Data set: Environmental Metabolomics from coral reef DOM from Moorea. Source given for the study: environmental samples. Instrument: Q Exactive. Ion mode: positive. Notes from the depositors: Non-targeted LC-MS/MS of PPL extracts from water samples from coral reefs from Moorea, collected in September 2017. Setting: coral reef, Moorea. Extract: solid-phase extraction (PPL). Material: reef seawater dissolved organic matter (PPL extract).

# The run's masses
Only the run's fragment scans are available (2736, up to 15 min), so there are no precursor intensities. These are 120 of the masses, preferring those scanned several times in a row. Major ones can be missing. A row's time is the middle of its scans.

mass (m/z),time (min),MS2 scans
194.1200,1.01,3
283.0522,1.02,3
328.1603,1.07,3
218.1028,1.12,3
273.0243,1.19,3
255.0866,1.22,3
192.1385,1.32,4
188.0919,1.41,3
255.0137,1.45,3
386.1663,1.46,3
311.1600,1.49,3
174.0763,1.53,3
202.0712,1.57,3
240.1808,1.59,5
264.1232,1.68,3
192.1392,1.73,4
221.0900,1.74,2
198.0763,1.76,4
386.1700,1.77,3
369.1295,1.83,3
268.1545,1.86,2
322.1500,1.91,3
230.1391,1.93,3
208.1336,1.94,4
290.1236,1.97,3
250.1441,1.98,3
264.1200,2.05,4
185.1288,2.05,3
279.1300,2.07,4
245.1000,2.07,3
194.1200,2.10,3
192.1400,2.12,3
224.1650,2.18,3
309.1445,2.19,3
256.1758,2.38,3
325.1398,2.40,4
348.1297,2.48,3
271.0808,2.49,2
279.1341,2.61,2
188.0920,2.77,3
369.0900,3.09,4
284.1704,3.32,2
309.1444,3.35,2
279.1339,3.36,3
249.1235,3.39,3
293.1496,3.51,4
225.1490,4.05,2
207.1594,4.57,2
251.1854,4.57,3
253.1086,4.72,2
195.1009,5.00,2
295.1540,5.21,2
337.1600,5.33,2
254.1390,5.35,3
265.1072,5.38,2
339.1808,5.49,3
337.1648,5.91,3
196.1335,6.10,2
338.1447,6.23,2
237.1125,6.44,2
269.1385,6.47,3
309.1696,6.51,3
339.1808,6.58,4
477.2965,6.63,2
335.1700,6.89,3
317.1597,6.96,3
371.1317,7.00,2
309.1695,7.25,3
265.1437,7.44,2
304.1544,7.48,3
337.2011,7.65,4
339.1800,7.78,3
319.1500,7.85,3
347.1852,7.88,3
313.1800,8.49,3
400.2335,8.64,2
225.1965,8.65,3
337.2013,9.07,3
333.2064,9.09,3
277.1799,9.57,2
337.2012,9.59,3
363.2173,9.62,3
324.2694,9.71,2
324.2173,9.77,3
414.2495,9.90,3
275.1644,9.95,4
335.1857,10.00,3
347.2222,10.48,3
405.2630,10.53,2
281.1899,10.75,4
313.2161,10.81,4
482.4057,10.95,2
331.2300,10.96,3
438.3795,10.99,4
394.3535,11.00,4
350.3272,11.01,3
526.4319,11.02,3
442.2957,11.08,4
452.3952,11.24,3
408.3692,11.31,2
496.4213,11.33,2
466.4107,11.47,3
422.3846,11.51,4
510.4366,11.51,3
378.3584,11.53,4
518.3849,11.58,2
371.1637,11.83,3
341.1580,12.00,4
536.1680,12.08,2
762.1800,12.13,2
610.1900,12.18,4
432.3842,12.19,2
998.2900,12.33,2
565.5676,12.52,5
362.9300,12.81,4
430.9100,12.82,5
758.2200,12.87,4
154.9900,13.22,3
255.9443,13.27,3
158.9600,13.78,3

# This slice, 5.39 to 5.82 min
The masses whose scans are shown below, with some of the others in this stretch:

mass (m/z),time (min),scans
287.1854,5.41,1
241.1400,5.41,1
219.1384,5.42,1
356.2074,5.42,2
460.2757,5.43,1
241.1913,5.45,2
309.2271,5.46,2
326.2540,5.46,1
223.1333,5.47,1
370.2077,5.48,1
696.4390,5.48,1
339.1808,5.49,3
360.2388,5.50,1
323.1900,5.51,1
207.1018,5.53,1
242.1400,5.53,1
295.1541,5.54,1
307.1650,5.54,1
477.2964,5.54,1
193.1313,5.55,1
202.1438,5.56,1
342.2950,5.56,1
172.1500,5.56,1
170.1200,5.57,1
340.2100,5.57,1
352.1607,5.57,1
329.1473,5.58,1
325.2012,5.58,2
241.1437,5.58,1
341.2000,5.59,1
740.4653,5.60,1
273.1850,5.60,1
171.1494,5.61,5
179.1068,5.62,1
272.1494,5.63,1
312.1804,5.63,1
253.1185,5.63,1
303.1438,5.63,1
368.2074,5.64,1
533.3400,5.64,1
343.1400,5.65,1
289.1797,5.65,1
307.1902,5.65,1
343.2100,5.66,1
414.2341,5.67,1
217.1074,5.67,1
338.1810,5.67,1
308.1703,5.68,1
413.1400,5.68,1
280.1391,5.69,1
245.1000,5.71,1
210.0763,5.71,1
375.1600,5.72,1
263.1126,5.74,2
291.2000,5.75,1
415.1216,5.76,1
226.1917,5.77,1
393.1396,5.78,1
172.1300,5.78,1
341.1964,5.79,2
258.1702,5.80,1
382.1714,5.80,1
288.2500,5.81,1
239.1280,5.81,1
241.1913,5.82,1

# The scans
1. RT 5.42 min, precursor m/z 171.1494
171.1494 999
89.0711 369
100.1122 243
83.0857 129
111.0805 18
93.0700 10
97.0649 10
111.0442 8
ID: C9H19N2O+; most likely C9H18N2O as [M+H]+. No structure assigned.
Possible structures for C9H18N2O [M+H]+ (probability):
1-Cyclohexyl-3-ethylurea, CCNC(=O)NC1CCCCC1: 0.12
2-amino-N-cyclohexylpropanamide, CC(N)C(=O)NC1CCCCC1: 0.07
none of these: 0.81
Peaks:
83.0857 C6H11+ (C3H8N2O lost)
89.0711 C3H9N2O+ (C6H10 lost)
100.1122 C6H14N+ (C3H5NO lost)
111.0805 C7H11O+ (C2H8N2 lost)
171.1494 C9H19N2O+ precursor

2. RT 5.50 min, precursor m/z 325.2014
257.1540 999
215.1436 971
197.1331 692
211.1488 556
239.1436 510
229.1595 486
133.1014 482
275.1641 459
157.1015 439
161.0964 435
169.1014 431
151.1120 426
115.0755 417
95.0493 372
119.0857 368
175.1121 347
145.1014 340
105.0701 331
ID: Composition C18H29O5+; not identified further.
Peaks:
95.0493 C6H7O+
105.0701 C8H9+
115.0755 C6H11O2+
119.0857 C9H11+
133.1014 C10H13+ (C8H16O5 lost)
151.1120 C10H15O+ (C8H14O4 lost)
157.1015 C12H13+
161.0964 C11H13O+ (C7H16O4 lost)
169.1014 C13H13+
175.1121 C12H15O+ (C6H14O4 lost)
197.1331 C15H17+
211.1488 C16H19+
215.1436 C15H19O+
229.1595 C16H21O+
239.1436 C17H19O+
257.1540 C17H21O2+
275.1641 C17H23O3+

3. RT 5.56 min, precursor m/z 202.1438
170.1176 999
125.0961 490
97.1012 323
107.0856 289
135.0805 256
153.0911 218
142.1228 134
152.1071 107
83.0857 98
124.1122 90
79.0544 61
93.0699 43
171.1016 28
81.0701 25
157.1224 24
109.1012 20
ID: Composition C10H20NO3+; not identified further. Likely class: Fatty Acyls.
Peaks:
79.0544 C6H7+
83.0857 C6H11+ (C4H9NO3 lost)
93.0699 C7H9+
97.1012 C7H13+ (C3H7NO3 lost)
107.0856 C8H11+
124.1122 C8H14N+ (C2H6O3 lost)
125.0961 C8H13O+ (C2H7NO2 lost)
135.0805 C9H11O+
142.1228 C8H16NO+ (C2H4O2 lost)
152.1071 C9H14NO+
153.0911 C9H13O2+
170.1176 C9H16NO2+ (CH4O lost)

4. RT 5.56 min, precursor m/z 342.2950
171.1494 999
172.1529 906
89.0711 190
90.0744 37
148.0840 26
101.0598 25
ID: Ion formula probably C18H37N4O2+. What was isolated is the M+1 isotope of that ion.

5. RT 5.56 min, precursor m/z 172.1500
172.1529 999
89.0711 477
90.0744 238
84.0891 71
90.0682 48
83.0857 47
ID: No annotation.

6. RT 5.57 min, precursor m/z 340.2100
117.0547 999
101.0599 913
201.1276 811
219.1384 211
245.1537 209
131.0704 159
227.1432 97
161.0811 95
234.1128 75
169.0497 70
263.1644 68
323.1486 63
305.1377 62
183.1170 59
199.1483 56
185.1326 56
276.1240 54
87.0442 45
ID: Fragments with one fitting formula: 161.0811 C7H13O4+, 131.0704 C6H11O3+, 117.0547 C5H9O3+, 101.0599 C5H9O2+.

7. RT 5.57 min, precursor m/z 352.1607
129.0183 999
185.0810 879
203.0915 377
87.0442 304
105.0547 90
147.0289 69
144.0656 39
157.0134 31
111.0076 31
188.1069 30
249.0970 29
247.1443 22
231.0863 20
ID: Tentatively CCCCOC(=O)COC(=O)C(O)(CC(=O)OC)CC(=O)OC or a related isomer (C14H22O9, [M+NH4]+). Likely class: Carboxylic acids and derivatives.
Peaks:
87.0442 C4H7O2+
105.0547 C4H9O3+
129.0183 C5H5O4+
147.0289 C5H7O5+
185.0810 C9H13O4+ (C5H13NO5 lost)
203.0915 C9H15O5+ (C5H11NO4 lost)

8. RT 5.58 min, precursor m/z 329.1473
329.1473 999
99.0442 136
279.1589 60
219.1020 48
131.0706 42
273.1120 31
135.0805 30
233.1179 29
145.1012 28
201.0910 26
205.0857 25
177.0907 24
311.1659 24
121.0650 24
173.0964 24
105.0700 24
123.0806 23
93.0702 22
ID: C16H22N2NaO4+; most likely C16H22N2O4 as [M+Na]+. No structure assigned. Likely class: Carboxylic acids and derivatives. Another ion of the same compound would help confirm this.
Peaks:
93.0702 C7H9+
99.0442 C5H7O2+
105.0700 C8H9+
121.0650 C8H9O+
123.0806 C8H11O+
131.0706 C6H11O3+ (C10H11N2NaO lost)
135.0805 C9H11O+ (C7H11N2NaO3 lost)
173.0964 C12H13O+ (C4H9N2NaO3 lost)
177.0907 C11H13O2+ (C5H9N2NaO2 lost)
201.0910 C13H13O2+ (C3H9N2NaO2 lost)
205.0857 C12H13O3+ (C4H9N2NaO lost)
219.1020 C13H15O3+ (C3H7N2NaO lost)
233.1179 C14H17O3+ (C2H5N2NaO lost)
273.1120 C16H17O4+
329.1473 C16H22N2NaO4+ precursor

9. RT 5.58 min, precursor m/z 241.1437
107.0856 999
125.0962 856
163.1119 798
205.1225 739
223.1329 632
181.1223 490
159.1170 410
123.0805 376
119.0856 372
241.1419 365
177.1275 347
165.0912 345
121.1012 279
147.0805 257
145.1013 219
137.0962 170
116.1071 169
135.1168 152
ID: C13H21O4+; most likely C13H20O4 as [M+H]+. No structure assigned.
Peaks:
107.0856 C8H11+ (C5H10O4 lost)
119.0856 C9H11+ (C4H10O4 lost)
121.1012 C9H13+ (C4H8O4 lost)
123.0805 C8H11O+ (C5H10O3 lost)
125.0962 C8H13O+ (C5H8O3 lost)
135.1168 C10H15+ (C3H6O4 lost)
137.0962 C9H13O+ (C4H8O3 lost)
147.0805 C10H11O+
159.1170 C12H15+
163.1119 C11H15O+ (C2H6O3 lost)
165.0912 C10H13O2+ (C3H8O2 lost)
177.1275 C12H17O+ (CH2O2 + H2O lost)
181.1223 C11H17O2+ (C2H4O2 lost)
205.1225 C13H17O2+ (2 H2O lost)
223.1329 C13H19O3+ (H2O lost)
241.1419 C13H21O4+ precursor

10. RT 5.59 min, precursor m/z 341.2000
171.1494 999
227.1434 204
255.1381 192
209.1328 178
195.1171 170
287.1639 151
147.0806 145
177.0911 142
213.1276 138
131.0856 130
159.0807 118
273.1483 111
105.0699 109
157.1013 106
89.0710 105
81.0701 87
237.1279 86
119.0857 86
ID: Ion formula probably C14H30NO8+. What was isolated is the M+1 isotope of that ion.

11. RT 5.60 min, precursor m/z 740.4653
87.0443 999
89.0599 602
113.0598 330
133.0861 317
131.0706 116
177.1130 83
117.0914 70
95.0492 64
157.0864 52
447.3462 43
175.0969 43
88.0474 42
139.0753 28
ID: [M+NH4]+ of C32H66O17, probably HO-PEG16-OH, OCCOCCOCCOCCOCCOCCOCCOCCOCCOCCOCCOCCOCCOCCOCCOCCO. Likely class: Organooxygen compounds.
Possible structures for C32H66O17 [M+NH4]+ (probability):
HO-PEG16-OH, OCCOCCOCCOCCOCCOCCOCCOCCOCCOCCOCCOCCOCCOCCOCCOCCO: 0.79
none of these: 0.21
Peaks:
87.0443 C4H7O2+
89.0599 C4H9O2+ from *CCOCCO
95.0492 C6H7O+
113.0598 C6H9O2+
117.0914 C6H13O2+
131.0706 C6H11O3+
133.0861 C6H13O3+ from *CCOCCOCCO
157.0864 C8H13O3+
175.0969 C8H15O4+
177.1130 C8H17O4+ from *CCOCCOCCOCCO

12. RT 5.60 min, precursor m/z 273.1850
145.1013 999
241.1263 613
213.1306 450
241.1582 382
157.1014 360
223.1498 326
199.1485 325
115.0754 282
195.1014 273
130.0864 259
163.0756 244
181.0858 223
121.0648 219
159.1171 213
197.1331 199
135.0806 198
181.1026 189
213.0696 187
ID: Composition C18H25O2+; not identified further.
Peaks:
115.0754 C6H11O2+ (C12H14 lost)
121.0648 C8H9O+ (C10H16O lost)
135.0806 C9H11O+ (C9H14O lost)
157.1014 C12H13+ (C6H12O2 lost)
159.1171 C12H15+ (C6H10O2 lost)
163.0756 C10H11O2+ (C8H14 lost)
197.1331 C15H17+ (C3H8O2 lost)
199.1485 C15H19+ (C3H6O2 lost)
241.1582 C17H21O+ (CH4O lost)

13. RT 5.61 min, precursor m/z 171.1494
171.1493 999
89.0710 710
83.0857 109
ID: C9H19N2O+; most likely C9H18N2O as [M+H]+. No structure assigned.
Possible structures for C9H18N2O [M+H]+ (probability):
2-amino-N-cyclohexylpropanamide, CC(N)C(=O)NC1CCCCC1: 0.04
2-(methylamino)-N-(1-methylcyclopentyl)acetamide, CNCC(=O)NC1(C)CCCC1: 0.04
1-Cyclohexyl-3-ethylurea, CCNC(=O)NC1CCCCC1: 0.04
none of these: 0.88
Peaks:
83.0857 C6H11+ (C3H8N2O lost)
89.0710 C3H9N2O+ (C6H10 lost)
171.1493 C9H19N2O+ precursor

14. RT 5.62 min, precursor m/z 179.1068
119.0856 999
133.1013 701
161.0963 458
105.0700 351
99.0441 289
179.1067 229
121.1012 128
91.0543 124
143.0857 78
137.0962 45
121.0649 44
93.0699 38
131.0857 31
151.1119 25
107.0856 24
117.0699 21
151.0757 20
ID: C11H15O2+; most likely C11H14O2 as [M+H]+. No structure assigned.
Peaks:
91.0543 C7H7+ (C4H8O2 lost)
99.0441 C5H7O2+ (C6H8 lost)
105.0700 C8H9+ (C3H6O2 lost)
119.0856 C9H11+ (C2H4O2 lost)
121.0649 C8H9O+ (C3H6O lost)
121.1012 C9H13+ (C2H2O2 lost)
133.1013 C10H13+ (CH2O2 lost)
137.0962 C9H13O+ (C2H2O lost)
143.0857 C11H11+ (2 H2O lost)
161.0963 C11H13O+ (H2O lost)
179.1067 C11H15O2+ precursor

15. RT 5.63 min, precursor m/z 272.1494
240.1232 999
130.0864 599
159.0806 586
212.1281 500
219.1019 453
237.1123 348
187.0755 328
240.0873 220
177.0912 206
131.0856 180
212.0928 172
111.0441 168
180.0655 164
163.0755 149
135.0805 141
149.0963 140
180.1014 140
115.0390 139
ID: C13H22NO5+; most likely C13H21NO5 as [M+H]+. No structure assigned.
Peaks:
111.0441 C6H7O2+ (C7H15NO3 lost)
115.0390 C5H7O3+ (C8H15NO2 lost)
130.0864 C6H12NO2+ (C7H10O3 lost)
135.0805 C9H11O+ (C4H11NO4 lost)
149.0963 C10H13O+ (C3H9NO4 lost)
159.0806 C11H11O+
163.0755 C10H11O2+
177.0912 C11H13O2+
180.1014 C10H14NO2+ (C3H8O3 lost)
187.0755 C12H11O2+
212.0928 C10H14NO4+ (C3H8O lost)
212.1281 C11H18NO3+ (C2H4O2 lost)
219.1019 C13H15O3+ (2 H2O + NH3 lost)
237.1123 C13H17O4+ (H2O + NH3 lost)
240.1232 C12H18NO4+ (CH4O lost)

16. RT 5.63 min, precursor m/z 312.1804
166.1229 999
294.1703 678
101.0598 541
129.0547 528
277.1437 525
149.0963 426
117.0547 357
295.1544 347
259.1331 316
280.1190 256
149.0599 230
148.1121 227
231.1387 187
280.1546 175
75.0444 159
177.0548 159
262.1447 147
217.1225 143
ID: Composition C16H26NO5+; not identified further.
Peaks:
75.0444 C3H7O2+
101.0598 C5H9O2+
117.0547 C5H9O3+ (C11H17NO2 lost)
129.0547 C6H9O3+ (C10H17NO2 lost)
149.0599 C9H9O2+ (C7H17NO3 lost)
149.0963 C10H13O+ (C6H13NO4 lost)
166.1229 C10H16NO+ (C6H10O4 lost)
217.1225 C14H17O2+
231.1387 C15H19O2+
259.1331 C16H19O3+ (2 H2O + NH3 lost)
262.1447 C15H20NO3+
277.1437 C16H21O4+ (H2O + NH3 lost)
280.1546 C15H22NO4+ (CH4O lost)
294.1703 C16H24NO4+ (H2O lost)
295.1544 C16H23O5+ (NH3 lost)

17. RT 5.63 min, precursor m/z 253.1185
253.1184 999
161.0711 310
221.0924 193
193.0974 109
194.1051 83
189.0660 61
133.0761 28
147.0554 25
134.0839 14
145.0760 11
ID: Composition C12H17N2O4+; not identified further.
Peaks:
133.0761 C8H9N2+ (C4H8O4 lost)
147.0554 C8H7N2O+ (C4H10O3 lost)
161.0711 C9H9N2O+ (C3H8O3 lost)
189.0660 C10H9N2O2+
193.0974 C10H13N2O2+ (C2H4O2 lost)
194.1051 C10H14N2O2+•
221.0924 C11H13N2O3+ (CH4O lost)
253.1184 C12H17N2O4+ precursor

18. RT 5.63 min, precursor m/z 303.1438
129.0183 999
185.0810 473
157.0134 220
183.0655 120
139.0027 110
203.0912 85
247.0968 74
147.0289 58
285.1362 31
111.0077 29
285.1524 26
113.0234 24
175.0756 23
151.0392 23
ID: Composition C14H23O7+; not identified further. Likely class: Carboxylic acids and derivatives.
Peaks:
129.0183 C5H5O4+ (C9H18O3 lost)
147.0289 C5H7O5+ (C9H16O2 lost)
157.0134 C6H5O5+ (C8H18O2 lost)
183.0655 C9H11O4+ (C5H12O3 lost)
185.0810 C9H13O4+ (C5H10O3 lost)
203.0912 C9H15O5+ (C5H8O2 lost)

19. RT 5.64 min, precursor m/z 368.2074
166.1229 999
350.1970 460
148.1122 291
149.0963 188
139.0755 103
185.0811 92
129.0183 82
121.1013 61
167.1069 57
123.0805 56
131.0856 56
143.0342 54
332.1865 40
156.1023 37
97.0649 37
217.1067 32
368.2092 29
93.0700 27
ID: C19H30NO6+; most likely C19H29NO6 as [M+H]+. No structure assigned.
Peaks:
121.1013 C9H13+
123.0805 C8H11O+
129.0183 C5H5O4+
139.0755 C8H11O2+
143.0342 C6H7O4+
148.1122 C10H14N+
149.0963 C10H13O+
166.1229 C10H16NO+
167.1069 C10H15O2+
185.0811 C9H13O4+ (C10H17NO2 lost)
332.1865 C19H26NO4+ (2 H2O lost)
350.1970 C19H28NO5+ (H2O lost)
368.2092 C19H30NO6+ precursor

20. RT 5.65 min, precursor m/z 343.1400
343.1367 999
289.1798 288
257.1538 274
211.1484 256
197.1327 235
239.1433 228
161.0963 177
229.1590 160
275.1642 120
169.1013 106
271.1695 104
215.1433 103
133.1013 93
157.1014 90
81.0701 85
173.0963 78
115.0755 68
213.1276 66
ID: Fragments with one fitting formula: 169.1013 C13H13+, 157.1014 C12H13+, 133.1013 C10H13+, 115.0755 C6H11O2+, 81.0701 C6H9+.

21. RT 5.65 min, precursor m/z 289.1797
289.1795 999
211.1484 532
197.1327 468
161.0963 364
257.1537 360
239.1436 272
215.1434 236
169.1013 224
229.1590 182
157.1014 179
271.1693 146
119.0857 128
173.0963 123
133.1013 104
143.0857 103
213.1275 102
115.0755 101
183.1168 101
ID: Composition C18H25O3+; not identified further.
Peaks:
115.0755 C6H11O2+ (C12H14O lost)
119.0857 C9H11+ (C9H14O3 lost)
133.1013 C10H13+ (C8H12O3 lost)
143.0857 C11H11+ (C7H14O3 lost)
157.1014 C12H13+ (C6H12O3 lost)
161.0963 C11H13O+ (C7H12O2 lost)
169.1013 C13H13+ (C5H12O3 lost)
173.0963 C12H13O+ (C6H12O2 lost)
183.1168 C14H15+ (C4H10O3 lost)
197.1327 C15H17+ (C3H8O3 lost)
211.1484 C16H19+ (C2H6O3 lost)
213.1275 C15H17O+ (C3H8O2 lost)
215.1434 C15H19O+ (C3H6O2 lost)
229.1590 C16H21O+ (C2H4O2 lost)
239.1436 C17H19O+
257.1537 C17H21O2+ (CH4O lost)
271.1693 C18H23O2+ (H2O lost)
289.1795 C18H25O3+ precursor

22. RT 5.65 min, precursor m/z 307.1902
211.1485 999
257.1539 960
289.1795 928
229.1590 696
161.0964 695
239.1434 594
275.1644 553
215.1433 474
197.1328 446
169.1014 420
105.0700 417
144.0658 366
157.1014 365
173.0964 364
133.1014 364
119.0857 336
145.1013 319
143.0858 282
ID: Composition C18H27O4+; not identified further.
Peaks:
105.0700 C8H9+
119.0857 C9H11+ (C9H16O4 lost)
133.1014 C10H13+ (C8H14O4 lost)
143.0858 C11H11+ (C7H16O4 lost)
157.1014 C12H13+ (C6H14O4 lost)
161.0964 C11H13O+ (C7H14O3 lost)
173.0964 C12H13O+ (C6H14O3 lost)
197.1328 C15H17+
211.1485 C16H19+
215.1433 C15H19O+ (C3H8O3 lost)
229.1590 C16H21O+ (C2H6O3 lost)
239.1434 C17H19O+
257.1539 C17H21O2+
275.1644 C17H23O3+ (CH4O lost)
289.1795 C18H25O3+ (H2O lost)

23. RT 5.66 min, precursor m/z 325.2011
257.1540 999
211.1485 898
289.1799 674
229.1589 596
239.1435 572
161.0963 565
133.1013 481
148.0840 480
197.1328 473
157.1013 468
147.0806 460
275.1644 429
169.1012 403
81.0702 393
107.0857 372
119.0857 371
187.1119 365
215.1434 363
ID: C18H29O5+; most likely C18H28O5 as [M+H]+. No structure assigned.
Peaks:
81.0702 C6H9+
107.0857 C8H11+
119.0857 C9H11+
133.1013 C10H13+ (C8H16O5 lost)
147.0806 C10H11O+ (C8H18O4 lost)
157.1013 C12H13+
161.0963 C11H13O+ (C7H16O4 lost)
169.1012 C13H13+
197.1328 C15H17+
211.1485 C16H19+
215.1434 C15H19O+
229.1589 C16H21O+
239.1435 C17H19O+
257.1540 C17H21O2+
275.1644 C17H23O3+
289.1799 C18H25O3+ (2 H2O lost)

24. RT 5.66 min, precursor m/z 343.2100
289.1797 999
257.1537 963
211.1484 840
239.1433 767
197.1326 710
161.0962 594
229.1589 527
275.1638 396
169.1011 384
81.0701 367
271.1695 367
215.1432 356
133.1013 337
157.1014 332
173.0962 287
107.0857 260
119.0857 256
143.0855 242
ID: C18H31O6+; most likely C18H30O6 as [M+H]+. No structure assigned.
Peaks:
81.0701 C6H9+
107.0857 C8H11+
119.0857 C9H11+
133.1013 C10H13+
143.0855 C11H11+
157.1014 C12H13+
161.0962 C11H13O+
169.1011 C13H13+
173.0962 C12H13O+
197.1326 C15H17+
211.1484 C16H19+
215.1432 C15H19O+
229.1589 C16H21O+
239.1433 C17H19O+
257.1537 C17H21O2+
271.1695 C18H23O2+
275.1638 C17H23O3+
289.1797 C18H25O3+ (3 H2O lost)

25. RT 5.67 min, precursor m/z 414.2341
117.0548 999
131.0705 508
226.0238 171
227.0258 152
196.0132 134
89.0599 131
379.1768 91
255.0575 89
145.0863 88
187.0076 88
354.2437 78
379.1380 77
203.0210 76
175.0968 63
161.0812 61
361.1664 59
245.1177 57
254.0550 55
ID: Ion formula probably C17H36NO10+. Likely class: Carboxylic acids and derivatives.
Possible structures for C17H32O10 [M+NH4]+ (probability):
COC(=O)CCOCCOCCOCCOCCOCCOCCC(=O)O: 0.37
COC(=O)CCOCCOCCOCCOCCOCCOCC(=O)OC: 0.06
CC(=O)OCCOCCOCCOCCOCCOCCOCCC(=O)O: 0.05
none of these: 0.52
Peaks:
89.0599 C4H9O2+
117.0548 C5H9O3+
131.0705 C6H11O3+
161.0812 C7H13O4+
175.0968 C8H15O4+

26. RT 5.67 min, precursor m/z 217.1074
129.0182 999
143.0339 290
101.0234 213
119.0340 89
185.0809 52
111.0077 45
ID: C10H17O5+; most likely C10H16O5 as [M+H]+. No structure assigned. Likely class: Keto acids and derivatives.
Peaks:
101.0234 C4H5O3+ (C6H12O2 lost)
111.0077 C5H3O3+
119.0340 C4H7O4+ (C6H10O lost)
129.0182 C5H5O4+ (C5H12O lost)
143.0339 C6H7O4+ (C4H10O lost)
185.0809 C9H13O4+ (CH4O lost)

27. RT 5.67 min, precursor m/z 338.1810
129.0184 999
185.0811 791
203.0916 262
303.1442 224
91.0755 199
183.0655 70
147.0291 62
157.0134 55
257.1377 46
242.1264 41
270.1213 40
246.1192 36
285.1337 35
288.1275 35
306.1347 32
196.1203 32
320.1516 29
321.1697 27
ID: C14H28NO8+; most likely C14H24O8 as [M+NH4]+. No structure assigned. Likely class: Carboxylic acids and derivatives.
Peaks:
91.0755 C4H11O2+
129.0184 C5H5O4+
147.0291 C5H7O5+ (C9H21NO3 lost)
157.0134 C6H5O5+
183.0655 C9H11O4+
185.0811 C9H13O4+
203.0916 C9H15O5+ (C5H13NO3 lost)
303.1442 C14H23O7+ (H2O + NH3 lost)

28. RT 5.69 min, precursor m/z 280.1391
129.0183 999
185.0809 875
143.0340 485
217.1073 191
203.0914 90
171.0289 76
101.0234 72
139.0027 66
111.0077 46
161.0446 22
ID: C11H22NO7+; most likely C11H18O7 as [M+NH4]+. No structure assigned. Likely class: Carboxylic acids and derivatives.
Possible structures for C11H18O7 [M+NH4]+ (probability):
CCCCOC(=O)CC(O)(CC(=O)OC)C(=O)O (in silico): 0.07
CCCCOC(=O)CC(O)(CC(=O)O)C(=O)OC (in silico): 0.06
none of these: 0.87
Peaks:
101.0234 C4H5O3+ (C7H17NO4 lost)
111.0077 C5H3O3+
129.0183 C5H5O4+
143.0340 C6H7O4+
185.0809 C9H13O4+
203.0914 C9H15O5+ (C2H7NO2 lost)
217.1073 C10H17O5+ (CH5NO2 lost)

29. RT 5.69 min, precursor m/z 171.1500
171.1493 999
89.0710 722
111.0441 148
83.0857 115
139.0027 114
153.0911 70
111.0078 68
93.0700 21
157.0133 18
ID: C9H19N2O+; most likely C9H18N2O as [M+H]+. No structure assigned.
Possible structures for C9H18N2O [M+H]+ (probability):
2-amino-N-cyclohexylpropanamide, CC(N)C(=O)NC1CCCCC1: 0.07
3-amino-N-cyclohexylpropanamide, NCCC(=O)NC1CCCCC1: 0.05
3-(cyclohexylamino)propanamide, NC(=O)CCNC1CCCCC1: 0.04
none of these: 0.84
Peaks:
83.0857 C6H11+ (C3H8N2O lost)
89.0710 C3H9N2O+ (C6H10 lost)
171.1493 C9H19N2O+ precursor

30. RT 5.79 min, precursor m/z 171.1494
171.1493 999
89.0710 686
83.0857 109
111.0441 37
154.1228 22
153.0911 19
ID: C9H19N2O+; most likely C9H18N2O as [M+H]+. No structure assigned.
Possible structures for C9H18N2O [M+H]+ (probability):
2-amino-N-cyclohexylpropanamide, CC(N)C(=O)NC1CCCCC1: 0.07
3-amino-N-cyclohexylpropanamide, NCCC(=O)NC1CCCCC1: 0.05
3-(cyclohexylamino)propanamide, NC(=O)CCNC1CCCCC1: 0.04
none of these: 0.84
Peaks:
83.0857 C6H11+ (C3H8N2O lost)
89.0710 C3H9N2O+ (C6H10 lost)
171.1493 C9H19N2O+ precursor

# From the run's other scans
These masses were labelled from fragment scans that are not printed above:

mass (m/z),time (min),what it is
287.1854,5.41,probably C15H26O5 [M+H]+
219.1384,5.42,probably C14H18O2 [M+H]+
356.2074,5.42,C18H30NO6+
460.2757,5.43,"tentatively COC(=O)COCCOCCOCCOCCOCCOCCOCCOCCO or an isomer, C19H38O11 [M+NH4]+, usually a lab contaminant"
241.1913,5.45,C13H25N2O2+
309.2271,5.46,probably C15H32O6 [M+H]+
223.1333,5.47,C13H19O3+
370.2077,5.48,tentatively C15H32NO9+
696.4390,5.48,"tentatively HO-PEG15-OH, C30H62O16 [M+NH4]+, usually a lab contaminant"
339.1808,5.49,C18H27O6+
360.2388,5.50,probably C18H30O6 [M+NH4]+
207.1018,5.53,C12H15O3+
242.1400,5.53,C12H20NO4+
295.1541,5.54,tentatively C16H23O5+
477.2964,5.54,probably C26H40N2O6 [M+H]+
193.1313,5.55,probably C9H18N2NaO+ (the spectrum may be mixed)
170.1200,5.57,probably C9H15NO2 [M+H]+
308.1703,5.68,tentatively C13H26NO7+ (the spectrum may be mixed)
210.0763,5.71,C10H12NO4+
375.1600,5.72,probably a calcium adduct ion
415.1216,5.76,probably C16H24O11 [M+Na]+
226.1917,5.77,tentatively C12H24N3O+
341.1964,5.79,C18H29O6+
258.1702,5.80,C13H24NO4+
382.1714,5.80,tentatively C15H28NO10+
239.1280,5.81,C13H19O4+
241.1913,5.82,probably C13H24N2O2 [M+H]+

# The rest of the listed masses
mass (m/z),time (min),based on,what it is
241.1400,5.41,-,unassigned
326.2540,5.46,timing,probably [M+NH4]+ of the molecule that gives 309.2271 (C15H32O6)
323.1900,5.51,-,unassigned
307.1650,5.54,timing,probably [M+H]+ of the molecule that gives 329.1473 (C16H22N2O4)
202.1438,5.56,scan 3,C10H20NO3+
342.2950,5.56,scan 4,perhaps an isotope peak of C18H37N4O2+
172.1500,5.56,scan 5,unassigned
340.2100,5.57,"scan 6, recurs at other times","unassigned (perhaps background, or a peak's tail)"
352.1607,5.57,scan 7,"tentatively CCCCOC(=O)COC(=O)C(O)(CC(=O)OC)CC(=O)OC or an isomer, C14H22O9 [M+NH4]+, usually a lab contaminant"
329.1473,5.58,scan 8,probably C16H22N2O4 [M+Na]+
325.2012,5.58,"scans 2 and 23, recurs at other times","probably C18H28O5 [M+H]+ (perhaps background, or a peak's tail)"
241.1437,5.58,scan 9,probably C13H20O4 [M+H]+
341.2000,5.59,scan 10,perhaps an isotope peak of C14H30NO8+
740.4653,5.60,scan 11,"likely HO-PEG16-OH, C32H66O17 [M+NH4]+, usually a lab contaminant"
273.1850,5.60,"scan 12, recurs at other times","C18H25O2+ (perhaps background, or a peak's tail)"
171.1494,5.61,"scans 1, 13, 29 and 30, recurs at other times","probably C9H18N2O [M+H]+ (perhaps background, or a peak's tail)"
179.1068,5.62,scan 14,probably C11H14O2 [M+H]+
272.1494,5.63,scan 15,probably C13H21NO5 [M+H]+
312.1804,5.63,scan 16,C16H26NO5+
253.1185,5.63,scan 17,C12H17N2O4+
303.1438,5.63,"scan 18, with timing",probably [M+H-H2O]+ of the molecule that gives 338.1810 (C14H24O8)
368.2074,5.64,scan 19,probably C19H29NO6 [M+H]+
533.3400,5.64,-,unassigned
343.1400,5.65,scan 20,unassigned
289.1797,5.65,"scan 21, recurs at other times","C18H25O3+ (perhaps background, or a peak's tail)"
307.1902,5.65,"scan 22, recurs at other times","C18H27O4+ (perhaps background, or a peak's tail)"
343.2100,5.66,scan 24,probably C18H30O6 [M+H]+
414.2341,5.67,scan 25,tentatively C17H36NO10+
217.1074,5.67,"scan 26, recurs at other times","probably C10H16O5 [M+H]+ (perhaps background, or a peak's tail)"
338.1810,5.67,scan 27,probably C14H24O8 [M+NH4]+
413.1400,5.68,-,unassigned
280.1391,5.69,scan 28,probably C11H18O7 [M+NH4]+
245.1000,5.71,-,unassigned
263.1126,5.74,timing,probably [M+H]+ of the molecule that gives 280.1391 (C11H18O7)
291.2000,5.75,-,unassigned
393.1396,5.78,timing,probably [M+H]+ of the molecule that gives 415.1216 (C16H24O11)
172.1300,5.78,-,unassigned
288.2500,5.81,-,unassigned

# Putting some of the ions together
- At 5.46 min, 2 masses probably come from one molecule, C15H32O6: 309.2271 [M+H]+ and 326.2540 [M+NH4]+.
- At 5.58 min, 2 masses probably come from one molecule, C16H22N2O4: 329.1473 [M+Na]+ and 307.1650 [M+H]+.
- At 5.67 min, 2 masses probably come from one molecule, C14H24O8: 338.1810 [M+NH4]+ and 303.1438 [M+H-H2O]+.
- At 5.69 min, 2 masses probably come from one molecule, C11H18O7: 280.1391 [M+NH4]+ and 263.1126 [M+H]+.
- At 5.76 min, 2 masses probably come from one molecule, C16H24O11: 415.1216 [M+Na]+ and 393.1396 [M+H]+.